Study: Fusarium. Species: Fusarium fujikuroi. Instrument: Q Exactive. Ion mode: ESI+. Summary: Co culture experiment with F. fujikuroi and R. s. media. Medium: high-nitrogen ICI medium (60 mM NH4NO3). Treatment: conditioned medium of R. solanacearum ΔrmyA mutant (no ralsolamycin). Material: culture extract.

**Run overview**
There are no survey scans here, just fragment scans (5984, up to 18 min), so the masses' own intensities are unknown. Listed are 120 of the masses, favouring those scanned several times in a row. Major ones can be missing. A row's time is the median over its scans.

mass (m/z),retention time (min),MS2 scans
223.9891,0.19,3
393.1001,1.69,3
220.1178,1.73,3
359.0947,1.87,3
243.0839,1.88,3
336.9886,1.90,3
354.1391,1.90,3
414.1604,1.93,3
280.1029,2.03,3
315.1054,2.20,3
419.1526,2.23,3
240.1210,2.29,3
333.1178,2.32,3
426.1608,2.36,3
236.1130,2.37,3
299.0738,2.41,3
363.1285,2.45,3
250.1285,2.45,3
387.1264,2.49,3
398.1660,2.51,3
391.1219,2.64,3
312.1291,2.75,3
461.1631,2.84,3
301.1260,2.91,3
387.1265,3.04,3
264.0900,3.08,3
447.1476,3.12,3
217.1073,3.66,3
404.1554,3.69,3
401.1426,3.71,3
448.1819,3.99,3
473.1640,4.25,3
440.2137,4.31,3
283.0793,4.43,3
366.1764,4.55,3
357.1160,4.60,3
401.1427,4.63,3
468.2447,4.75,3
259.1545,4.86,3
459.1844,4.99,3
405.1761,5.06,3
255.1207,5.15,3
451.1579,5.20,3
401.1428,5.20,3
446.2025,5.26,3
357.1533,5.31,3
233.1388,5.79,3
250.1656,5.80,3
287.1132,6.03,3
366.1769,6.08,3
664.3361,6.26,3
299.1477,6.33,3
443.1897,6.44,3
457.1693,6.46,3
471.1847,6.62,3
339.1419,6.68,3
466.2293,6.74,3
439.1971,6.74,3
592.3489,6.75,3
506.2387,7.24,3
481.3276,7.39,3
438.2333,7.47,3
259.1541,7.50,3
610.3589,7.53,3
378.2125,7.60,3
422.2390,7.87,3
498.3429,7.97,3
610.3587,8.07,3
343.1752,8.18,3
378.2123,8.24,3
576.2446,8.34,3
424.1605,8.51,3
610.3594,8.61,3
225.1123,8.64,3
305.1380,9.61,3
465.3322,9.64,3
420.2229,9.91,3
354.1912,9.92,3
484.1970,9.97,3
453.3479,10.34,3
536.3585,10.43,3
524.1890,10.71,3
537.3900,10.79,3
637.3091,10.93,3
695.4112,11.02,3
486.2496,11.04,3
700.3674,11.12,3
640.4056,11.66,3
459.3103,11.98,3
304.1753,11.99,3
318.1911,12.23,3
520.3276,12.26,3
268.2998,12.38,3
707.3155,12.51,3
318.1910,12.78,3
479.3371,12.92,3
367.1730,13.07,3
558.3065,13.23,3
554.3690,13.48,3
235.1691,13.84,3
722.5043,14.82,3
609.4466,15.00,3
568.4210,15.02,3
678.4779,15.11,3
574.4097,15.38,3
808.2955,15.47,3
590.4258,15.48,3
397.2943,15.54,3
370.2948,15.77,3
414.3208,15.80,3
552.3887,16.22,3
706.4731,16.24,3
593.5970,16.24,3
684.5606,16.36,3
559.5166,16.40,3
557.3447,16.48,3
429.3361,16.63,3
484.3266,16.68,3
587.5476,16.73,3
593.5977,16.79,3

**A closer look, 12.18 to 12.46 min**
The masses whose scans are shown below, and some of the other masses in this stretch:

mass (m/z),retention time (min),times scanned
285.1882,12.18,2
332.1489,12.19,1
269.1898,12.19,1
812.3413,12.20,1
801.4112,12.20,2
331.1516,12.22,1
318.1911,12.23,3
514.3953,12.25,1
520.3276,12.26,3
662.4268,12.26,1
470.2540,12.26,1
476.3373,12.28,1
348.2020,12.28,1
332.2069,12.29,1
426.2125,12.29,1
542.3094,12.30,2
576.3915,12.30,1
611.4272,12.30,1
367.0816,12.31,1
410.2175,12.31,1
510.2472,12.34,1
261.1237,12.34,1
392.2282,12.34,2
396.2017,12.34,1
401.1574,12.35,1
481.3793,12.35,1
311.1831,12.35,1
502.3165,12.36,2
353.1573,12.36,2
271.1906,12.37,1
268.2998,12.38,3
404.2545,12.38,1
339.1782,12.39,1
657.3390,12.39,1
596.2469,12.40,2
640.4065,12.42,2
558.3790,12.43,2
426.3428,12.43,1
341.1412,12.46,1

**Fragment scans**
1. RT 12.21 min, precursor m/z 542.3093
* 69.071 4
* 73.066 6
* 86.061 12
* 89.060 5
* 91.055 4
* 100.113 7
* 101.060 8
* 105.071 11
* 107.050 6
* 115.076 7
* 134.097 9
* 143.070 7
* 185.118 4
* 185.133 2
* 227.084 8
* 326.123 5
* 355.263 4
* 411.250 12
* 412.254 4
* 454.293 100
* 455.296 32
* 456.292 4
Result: C29H45NNaO7+; most likely C29H45NO7 as [M+Na]+. No structure assigned. Another ion of the same compound would help confirm this.
Peak formulas, by exact mass: 69.071 C5H9+ | 73.066 C4H9O+ | 86.061 C4H8NO+ | 100.113 C6H14N+ | 101.060 C5H9O2+ | 105.071 C8H9+ | 107.050 C7H7O+ | 115.076 C6H11O2+ | 134.097 C9H12N+ | 411.250 C24H36NaO4+ | 454.293 C26H41NNaO4+ loss of C3H4O3

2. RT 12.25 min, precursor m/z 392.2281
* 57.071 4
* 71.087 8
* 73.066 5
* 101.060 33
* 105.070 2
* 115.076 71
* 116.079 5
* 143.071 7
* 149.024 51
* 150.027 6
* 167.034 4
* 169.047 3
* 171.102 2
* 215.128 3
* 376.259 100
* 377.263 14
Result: C18H34NO8+; most likely C18H30O8 as [M+NH4]+. No structure assigned.
Peak formulas, by exact mass: 71.087 C5H11+ | 73.066 C4H9O+ | 101.060 C5H9O2+ | 115.076 C6H11O2+ | 149.024 C8H5O3+

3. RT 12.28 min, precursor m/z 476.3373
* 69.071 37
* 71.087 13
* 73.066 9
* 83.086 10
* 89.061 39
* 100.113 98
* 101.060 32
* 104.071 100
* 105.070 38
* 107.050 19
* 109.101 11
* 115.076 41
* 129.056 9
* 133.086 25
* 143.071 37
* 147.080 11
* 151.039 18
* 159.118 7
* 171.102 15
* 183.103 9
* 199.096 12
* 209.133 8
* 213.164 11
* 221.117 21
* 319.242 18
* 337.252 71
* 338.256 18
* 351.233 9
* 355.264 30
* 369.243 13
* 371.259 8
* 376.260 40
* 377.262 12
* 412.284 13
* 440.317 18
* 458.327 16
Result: C28H46NO5+; most likely C28H45NO5 as [M+H]+. No structure assigned.
Peak formulas, by exact mass: 69.071 C5H9+ | 71.087 C5H11+ | 73.066 C4H9O+ | 83.086 C6H11+ | 100.113 C6H14N+ | 101.060 C5H9O2+ | 104.071 C4H10NO2+ | 105.070 C8H9+ | 107.050 C7H7O+ | 109.101 C8H13+ | 115.076 C6H11O2+ | 129.056 C6H9O3+ | 147.080 C10H11O+ | 151.039 C8H7O3+ | 159.118 C12H15+ | 171.102 C9H15O3+ | 183.103 C10H15O3+ | 199.096 C10H15O4+ | 209.133 C16H17+ | 213.164 C16H21+ | 221.117 C13H17O3+ | 355.264 C24H35O2+ | 371.259 C24H35O3+ | 412.284 C26H38NO3+ | 440.317 C28H42NO3+ loss of 2 H2O | 458.327 C28H44NO4+ loss of H2O

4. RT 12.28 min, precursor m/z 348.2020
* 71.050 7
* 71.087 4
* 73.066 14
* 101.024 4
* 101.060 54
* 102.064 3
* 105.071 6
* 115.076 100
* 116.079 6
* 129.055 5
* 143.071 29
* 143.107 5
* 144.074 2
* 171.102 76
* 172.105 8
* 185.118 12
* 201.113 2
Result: C16H30NO7+; most likely C16H26O7 as [M+NH4]+. No structure assigned.
Peak formulas, by exact mass: 71.050 C4H7O+ | 73.066 C4H9O+ | 101.060 C5H9O2+ | 105.071 C8H9+ | 115.076 C6H11O2+ | 129.055 C6H9O3+ | 143.107 C8H15O2+ | 171.102 C9H15O3+ | 185.118 C10H17O3+

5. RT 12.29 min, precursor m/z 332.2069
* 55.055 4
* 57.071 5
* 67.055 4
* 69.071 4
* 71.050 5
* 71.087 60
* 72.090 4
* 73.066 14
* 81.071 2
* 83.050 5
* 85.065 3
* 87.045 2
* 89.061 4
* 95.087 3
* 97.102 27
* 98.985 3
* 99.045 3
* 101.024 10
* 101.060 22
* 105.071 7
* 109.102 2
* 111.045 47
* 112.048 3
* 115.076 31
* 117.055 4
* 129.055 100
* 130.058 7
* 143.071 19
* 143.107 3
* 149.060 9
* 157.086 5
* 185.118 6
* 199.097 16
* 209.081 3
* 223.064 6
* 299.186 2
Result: C16H30NO6+; most likely C16H26O6 as [M+NH4]+. No structure assigned.
Peak formulas, by exact mass: 57.071 C4H9+ | 69.071 C5H9+ | 71.050 C4H7O+ | 71.087 C5H11+ | 73.066 C4H9O+ | 83.050 C5H7O+ | 89.061 C4H9O2+ | 97.102 C7H13+ | 101.024 C4H5O3+ | 101.060 C5H9O2+ | 105.071 C8H9+ | 111.045 C6H7O2+ | 115.076 C6H11O2+ | 129.055 C6H9O3+ | 149.060 C9H9O2+ | 157.086 C8H13O3+ | 185.118 C10H17O3+ | 199.097 C10H15O4+

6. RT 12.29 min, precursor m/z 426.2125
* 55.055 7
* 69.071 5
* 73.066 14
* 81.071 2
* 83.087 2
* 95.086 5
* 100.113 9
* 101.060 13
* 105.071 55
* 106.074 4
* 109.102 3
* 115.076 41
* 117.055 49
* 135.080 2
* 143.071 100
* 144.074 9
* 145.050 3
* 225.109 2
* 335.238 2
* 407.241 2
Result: Best ion formula, uncertain: C21H32NO8+.
Peak formulas, by exact mass: 55.055 C4H7+ | 69.071 C5H9+ | 73.066 C4H9O+ | 95.086 C7H11+ | 100.113 C6H14N+ | 101.060 C5H9O2+ | 105.071 C8H9+ | 115.076 C6H11O2+ | 117.055 C5H9O3+

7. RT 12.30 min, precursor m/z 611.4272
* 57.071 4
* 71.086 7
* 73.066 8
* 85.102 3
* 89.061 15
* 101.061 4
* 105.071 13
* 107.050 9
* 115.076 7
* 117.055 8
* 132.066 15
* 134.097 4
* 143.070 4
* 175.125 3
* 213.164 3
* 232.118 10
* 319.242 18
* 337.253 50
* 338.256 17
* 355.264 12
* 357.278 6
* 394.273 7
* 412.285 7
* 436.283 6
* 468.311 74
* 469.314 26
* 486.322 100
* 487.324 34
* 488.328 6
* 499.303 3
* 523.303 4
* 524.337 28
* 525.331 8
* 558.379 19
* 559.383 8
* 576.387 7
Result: By mass alone: 132.066 C5H10NO3+, 117.055 C5H9O3+, 105.071 C8H9+, 89.061 C4H9O2+, 73.066 C4H9O+, 71.086 C5H11+.

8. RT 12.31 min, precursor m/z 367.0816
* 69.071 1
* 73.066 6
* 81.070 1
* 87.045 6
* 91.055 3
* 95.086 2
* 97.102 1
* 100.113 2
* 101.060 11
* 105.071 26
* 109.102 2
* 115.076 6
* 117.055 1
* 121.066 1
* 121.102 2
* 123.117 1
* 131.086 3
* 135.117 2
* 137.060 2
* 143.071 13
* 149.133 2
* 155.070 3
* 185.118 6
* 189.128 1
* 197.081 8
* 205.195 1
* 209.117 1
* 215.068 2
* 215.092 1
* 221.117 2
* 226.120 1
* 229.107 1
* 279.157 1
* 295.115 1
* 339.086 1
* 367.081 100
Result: By mass alone: 149.133 C11H17+, 135.117 C10H15+, 131.086 C10H11+, 121.102 C9H13+, 109.102 C8H13+, 105.071 C8H9+, 101.060 C5H9O2+, 100.113 C6H14N+, 95.086 C7H11+, 91.055 C7H7+, 87.045 C4H7O2+, 73.066 C4H9O+, 69.071 C5H9+.

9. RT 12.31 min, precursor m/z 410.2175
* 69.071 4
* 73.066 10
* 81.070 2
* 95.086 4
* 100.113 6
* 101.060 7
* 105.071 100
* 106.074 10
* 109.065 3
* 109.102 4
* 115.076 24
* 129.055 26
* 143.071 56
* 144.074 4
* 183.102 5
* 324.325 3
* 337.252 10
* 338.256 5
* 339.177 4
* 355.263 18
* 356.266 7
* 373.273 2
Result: Formula candidates: C21H32NO7+ 0.32. By mass alone: 105.071 C8H9+, 101.060 C5H9O2+, 100.113 C6H14N+, 73.066 C4H9O+.

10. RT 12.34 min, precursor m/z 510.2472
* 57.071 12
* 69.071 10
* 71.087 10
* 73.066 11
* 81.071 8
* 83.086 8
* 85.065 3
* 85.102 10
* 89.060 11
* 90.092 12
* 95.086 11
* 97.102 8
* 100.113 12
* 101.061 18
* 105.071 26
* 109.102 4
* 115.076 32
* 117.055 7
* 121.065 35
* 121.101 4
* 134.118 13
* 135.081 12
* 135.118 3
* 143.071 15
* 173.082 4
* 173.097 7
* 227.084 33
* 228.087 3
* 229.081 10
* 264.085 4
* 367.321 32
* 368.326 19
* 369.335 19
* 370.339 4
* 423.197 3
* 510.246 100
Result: By mass alone: 135.118 C10H15+, 134.118 C6H16NO2+, 121.101 C9H13+, 117.055 C5H9O3+, 109.102 C8H13+, 105.071 C8H9+, 101.061 C5H9O2+, 100.113 C6H14N+, 97.102 C7H13+, 95.086 C7H11+, 90.092 C4H12NO+, 89.060 C4H9O2+, 85.102 C6H13+, 83.086 C6H11+, 81.071 C6H9+, 73.066 C4H9O+, 71.087 C5H11+, 69.071 C5H9+, 57.071 C4H9+.

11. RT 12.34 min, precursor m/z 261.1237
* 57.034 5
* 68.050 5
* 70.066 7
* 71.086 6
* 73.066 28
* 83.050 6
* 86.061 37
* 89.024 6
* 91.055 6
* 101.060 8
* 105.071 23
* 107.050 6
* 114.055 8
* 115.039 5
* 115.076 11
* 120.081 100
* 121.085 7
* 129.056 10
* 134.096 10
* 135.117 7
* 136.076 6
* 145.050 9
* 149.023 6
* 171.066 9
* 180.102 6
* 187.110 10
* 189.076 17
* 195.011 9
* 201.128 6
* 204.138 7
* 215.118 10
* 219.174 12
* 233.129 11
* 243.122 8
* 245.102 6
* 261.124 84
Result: Best ion formula, uncertain: C14H17N2O3+.
Peak formulas, by exact mass: 57.034 C3H5O+ | 68.050 C4H6N+ | 70.066 C4H8N+ | 71.086 C5H11+ | 73.066 C4H9O+ | 83.050 C5H7O+ | 86.061 C4H8NO+ | 89.024 C3H5O3+ | 91.055 C7H7+ | 101.060 C5H9O2+ | 105.071 C8H9+ | 107.050 C7H7O+ | 114.055 C5H8NO2+ | 115.039 C5H7O3+ | 115.076 C6H11O2+ | 120.081 C8H10N+ | 129.056 C6H9O3+ | 134.096 C9H12N+ | 135.117 C10H15+ | 136.076 C8H10NO+ | 149.023 C8H5O3+ | 180.102 C10H14NO2+ loss of C4H3NO | 215.118 C13H15N2O+ loss of CH2O2 | 233.129 C13H17N2O2+ loss of CO | 261.124 C14H17N2O3+ (precursor)

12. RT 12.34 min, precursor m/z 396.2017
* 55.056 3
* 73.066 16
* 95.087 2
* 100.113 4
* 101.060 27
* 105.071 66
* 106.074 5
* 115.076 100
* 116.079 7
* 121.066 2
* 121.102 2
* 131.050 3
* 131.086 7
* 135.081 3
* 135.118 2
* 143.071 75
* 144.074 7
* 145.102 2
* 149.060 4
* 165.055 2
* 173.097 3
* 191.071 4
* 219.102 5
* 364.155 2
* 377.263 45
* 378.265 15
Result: Best ion formula, uncertain: C20H30NO7+.
Peak formulas, by exact mass: 73.066 C4H9O+ | 101.060 C5H9O2+ | 105.071 C8H9+ | 115.076 C6H11O2+ | 131.086 C10H11+ | 149.060 C9H9O2+ | 219.102 C13H15O3+

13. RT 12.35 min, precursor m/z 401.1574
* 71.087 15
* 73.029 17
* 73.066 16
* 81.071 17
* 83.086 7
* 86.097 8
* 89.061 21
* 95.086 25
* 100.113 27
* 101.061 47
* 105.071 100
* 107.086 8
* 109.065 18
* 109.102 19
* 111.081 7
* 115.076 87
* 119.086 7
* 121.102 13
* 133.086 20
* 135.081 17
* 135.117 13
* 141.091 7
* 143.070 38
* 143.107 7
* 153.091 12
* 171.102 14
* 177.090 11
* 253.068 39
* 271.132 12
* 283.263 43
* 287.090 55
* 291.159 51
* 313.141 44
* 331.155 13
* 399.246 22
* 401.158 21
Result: By mass alone: 135.117 C10H15+, 135.081 C9H11O+, 121.102 C9H13+, 119.086 C9H11+, 109.102 C8H13+, 107.086 C8H11+, 105.071 C8H9+, 101.061 C5H9O2+, 100.113 C6H14N+, 95.086 C7H11+, 89.061 C4H9O2+, 86.097 C5H12N+, 83.086 C6H11+, 81.071 C6H9+, 73.066 C4H9O+, 73.029 C3H5O2+, 71.087 C5H11+.

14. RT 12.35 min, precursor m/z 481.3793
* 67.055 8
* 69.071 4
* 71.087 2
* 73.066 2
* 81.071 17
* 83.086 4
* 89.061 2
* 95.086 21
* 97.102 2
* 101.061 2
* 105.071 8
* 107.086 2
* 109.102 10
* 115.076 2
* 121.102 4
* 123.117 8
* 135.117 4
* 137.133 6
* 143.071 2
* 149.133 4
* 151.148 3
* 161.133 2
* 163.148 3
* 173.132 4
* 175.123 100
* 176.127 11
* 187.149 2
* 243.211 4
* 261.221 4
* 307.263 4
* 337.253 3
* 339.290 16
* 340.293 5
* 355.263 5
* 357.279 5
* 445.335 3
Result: Formula candidates: C31H49N2O2+ 0.40. By mass alone: 137.133 C10H17+, 123.117 C9H15+, 109.102 C8H13+, 105.071 C8H9+, 95.086 C7H11+, 81.071 C6H9+, 67.055 C5H7+.

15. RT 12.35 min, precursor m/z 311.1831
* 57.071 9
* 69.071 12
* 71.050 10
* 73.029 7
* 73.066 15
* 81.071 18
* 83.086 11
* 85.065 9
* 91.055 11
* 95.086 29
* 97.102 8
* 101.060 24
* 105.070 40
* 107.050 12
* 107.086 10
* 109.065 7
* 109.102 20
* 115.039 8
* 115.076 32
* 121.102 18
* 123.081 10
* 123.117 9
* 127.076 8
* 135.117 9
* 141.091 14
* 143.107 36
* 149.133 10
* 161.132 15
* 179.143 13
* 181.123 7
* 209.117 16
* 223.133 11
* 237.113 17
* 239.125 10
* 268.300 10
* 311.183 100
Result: Formula candidates: C17H27O5+ 0.43. Neutral losses: C5H8O4 to 179.143. By mass alone: 149.133 C11H17+, 135.117 C10H15+, 123.117 C9H15+, 121.102 C9H13+, 115.039 C5H7O3+, 109.102 C8H13+, 107.086 C8H11+, 105.070 C8H9+, 101.060 C5H9O2+, 97.102 C7H13+, 95.086 C7H11+, 91.055 C7H7+, 85.065 C5H9O+, 83.086 C6H11+, 81.071 C6H9+, 73.066 C4H9O+, 73.029 C3H5O2+, 71.050 C4H7O+, 69.071 C5H9+, 57.071 C4H9+.

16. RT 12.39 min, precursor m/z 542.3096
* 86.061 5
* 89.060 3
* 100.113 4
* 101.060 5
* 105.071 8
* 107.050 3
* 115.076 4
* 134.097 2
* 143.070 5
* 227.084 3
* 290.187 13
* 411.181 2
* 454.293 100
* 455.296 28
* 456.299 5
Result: Best ion formula, uncertain: C29H45NNaO7+. Another ion of the same compound would help confirm this.
Peak formulas, by exact mass: 86.061 C4H8NO+ | 100.113 C6H14N+ | 101.060 C5H9O2+ | 105.071 C8H9+ | 454.293 C26H41NNaO4+ loss of C3H4O3

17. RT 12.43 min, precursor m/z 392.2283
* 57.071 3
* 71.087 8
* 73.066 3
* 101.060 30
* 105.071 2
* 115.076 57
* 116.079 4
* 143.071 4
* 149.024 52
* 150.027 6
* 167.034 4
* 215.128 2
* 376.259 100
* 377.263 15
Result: C18H34NO8+; most likely C18H30O8 as [M+NH4]+. No structure assigned.
Peak formulas, by exact mass: 71.087 C5H11+ | 101.060 C5H9O2+ | 115.076 C6H11O2+ | 149.024 C8H5O3+ | 167.034 C8H7O4+

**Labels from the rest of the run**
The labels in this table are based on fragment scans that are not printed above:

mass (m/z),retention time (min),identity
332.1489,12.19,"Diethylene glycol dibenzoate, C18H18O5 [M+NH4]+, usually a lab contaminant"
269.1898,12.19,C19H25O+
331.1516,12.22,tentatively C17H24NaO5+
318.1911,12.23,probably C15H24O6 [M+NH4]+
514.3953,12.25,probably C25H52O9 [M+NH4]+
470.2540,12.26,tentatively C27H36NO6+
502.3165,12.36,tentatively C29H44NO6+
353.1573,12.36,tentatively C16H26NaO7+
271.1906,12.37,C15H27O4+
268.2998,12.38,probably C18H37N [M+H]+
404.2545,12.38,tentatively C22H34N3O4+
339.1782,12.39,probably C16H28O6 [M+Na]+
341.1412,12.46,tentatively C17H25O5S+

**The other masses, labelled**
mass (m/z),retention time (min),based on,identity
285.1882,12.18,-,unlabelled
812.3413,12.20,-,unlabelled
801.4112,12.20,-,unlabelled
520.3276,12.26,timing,probably [M+H]+ of the molecule that gives 542.3094 (C29H45NO7)
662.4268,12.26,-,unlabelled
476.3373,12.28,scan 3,probably C28H45NO5 [M+H]+
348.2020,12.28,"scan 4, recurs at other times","probably C16H26O7 [M+NH4]+ (perhaps background, or a peak's tail)"
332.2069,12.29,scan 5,probably C16H26O6 [M+NH4]+
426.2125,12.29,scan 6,tentatively C21H32NO8+
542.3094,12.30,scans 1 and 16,probably C29H45NO7 [M+Na]+
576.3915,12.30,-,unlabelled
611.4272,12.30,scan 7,unlabelled
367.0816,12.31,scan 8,unlabelled
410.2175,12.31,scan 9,unlabelled
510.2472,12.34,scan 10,unlabelled
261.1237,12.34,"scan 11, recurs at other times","tentatively C14H17N2O3+ (perhaps background, or a peak's tail)"
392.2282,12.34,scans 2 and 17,probably C18H30O8 [M+NH4]+
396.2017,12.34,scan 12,tentatively C20H30NO7+
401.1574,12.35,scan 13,unlabelled
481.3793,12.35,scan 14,unlabelled
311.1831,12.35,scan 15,unlabelled
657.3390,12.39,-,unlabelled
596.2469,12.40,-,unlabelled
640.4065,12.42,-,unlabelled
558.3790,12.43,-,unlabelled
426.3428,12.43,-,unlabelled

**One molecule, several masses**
- At 12.30 min, 2 masses probably come from one molecule, C29H45NO7: 542.3094 [M+Na]+ and 520.3276 [M+H]+.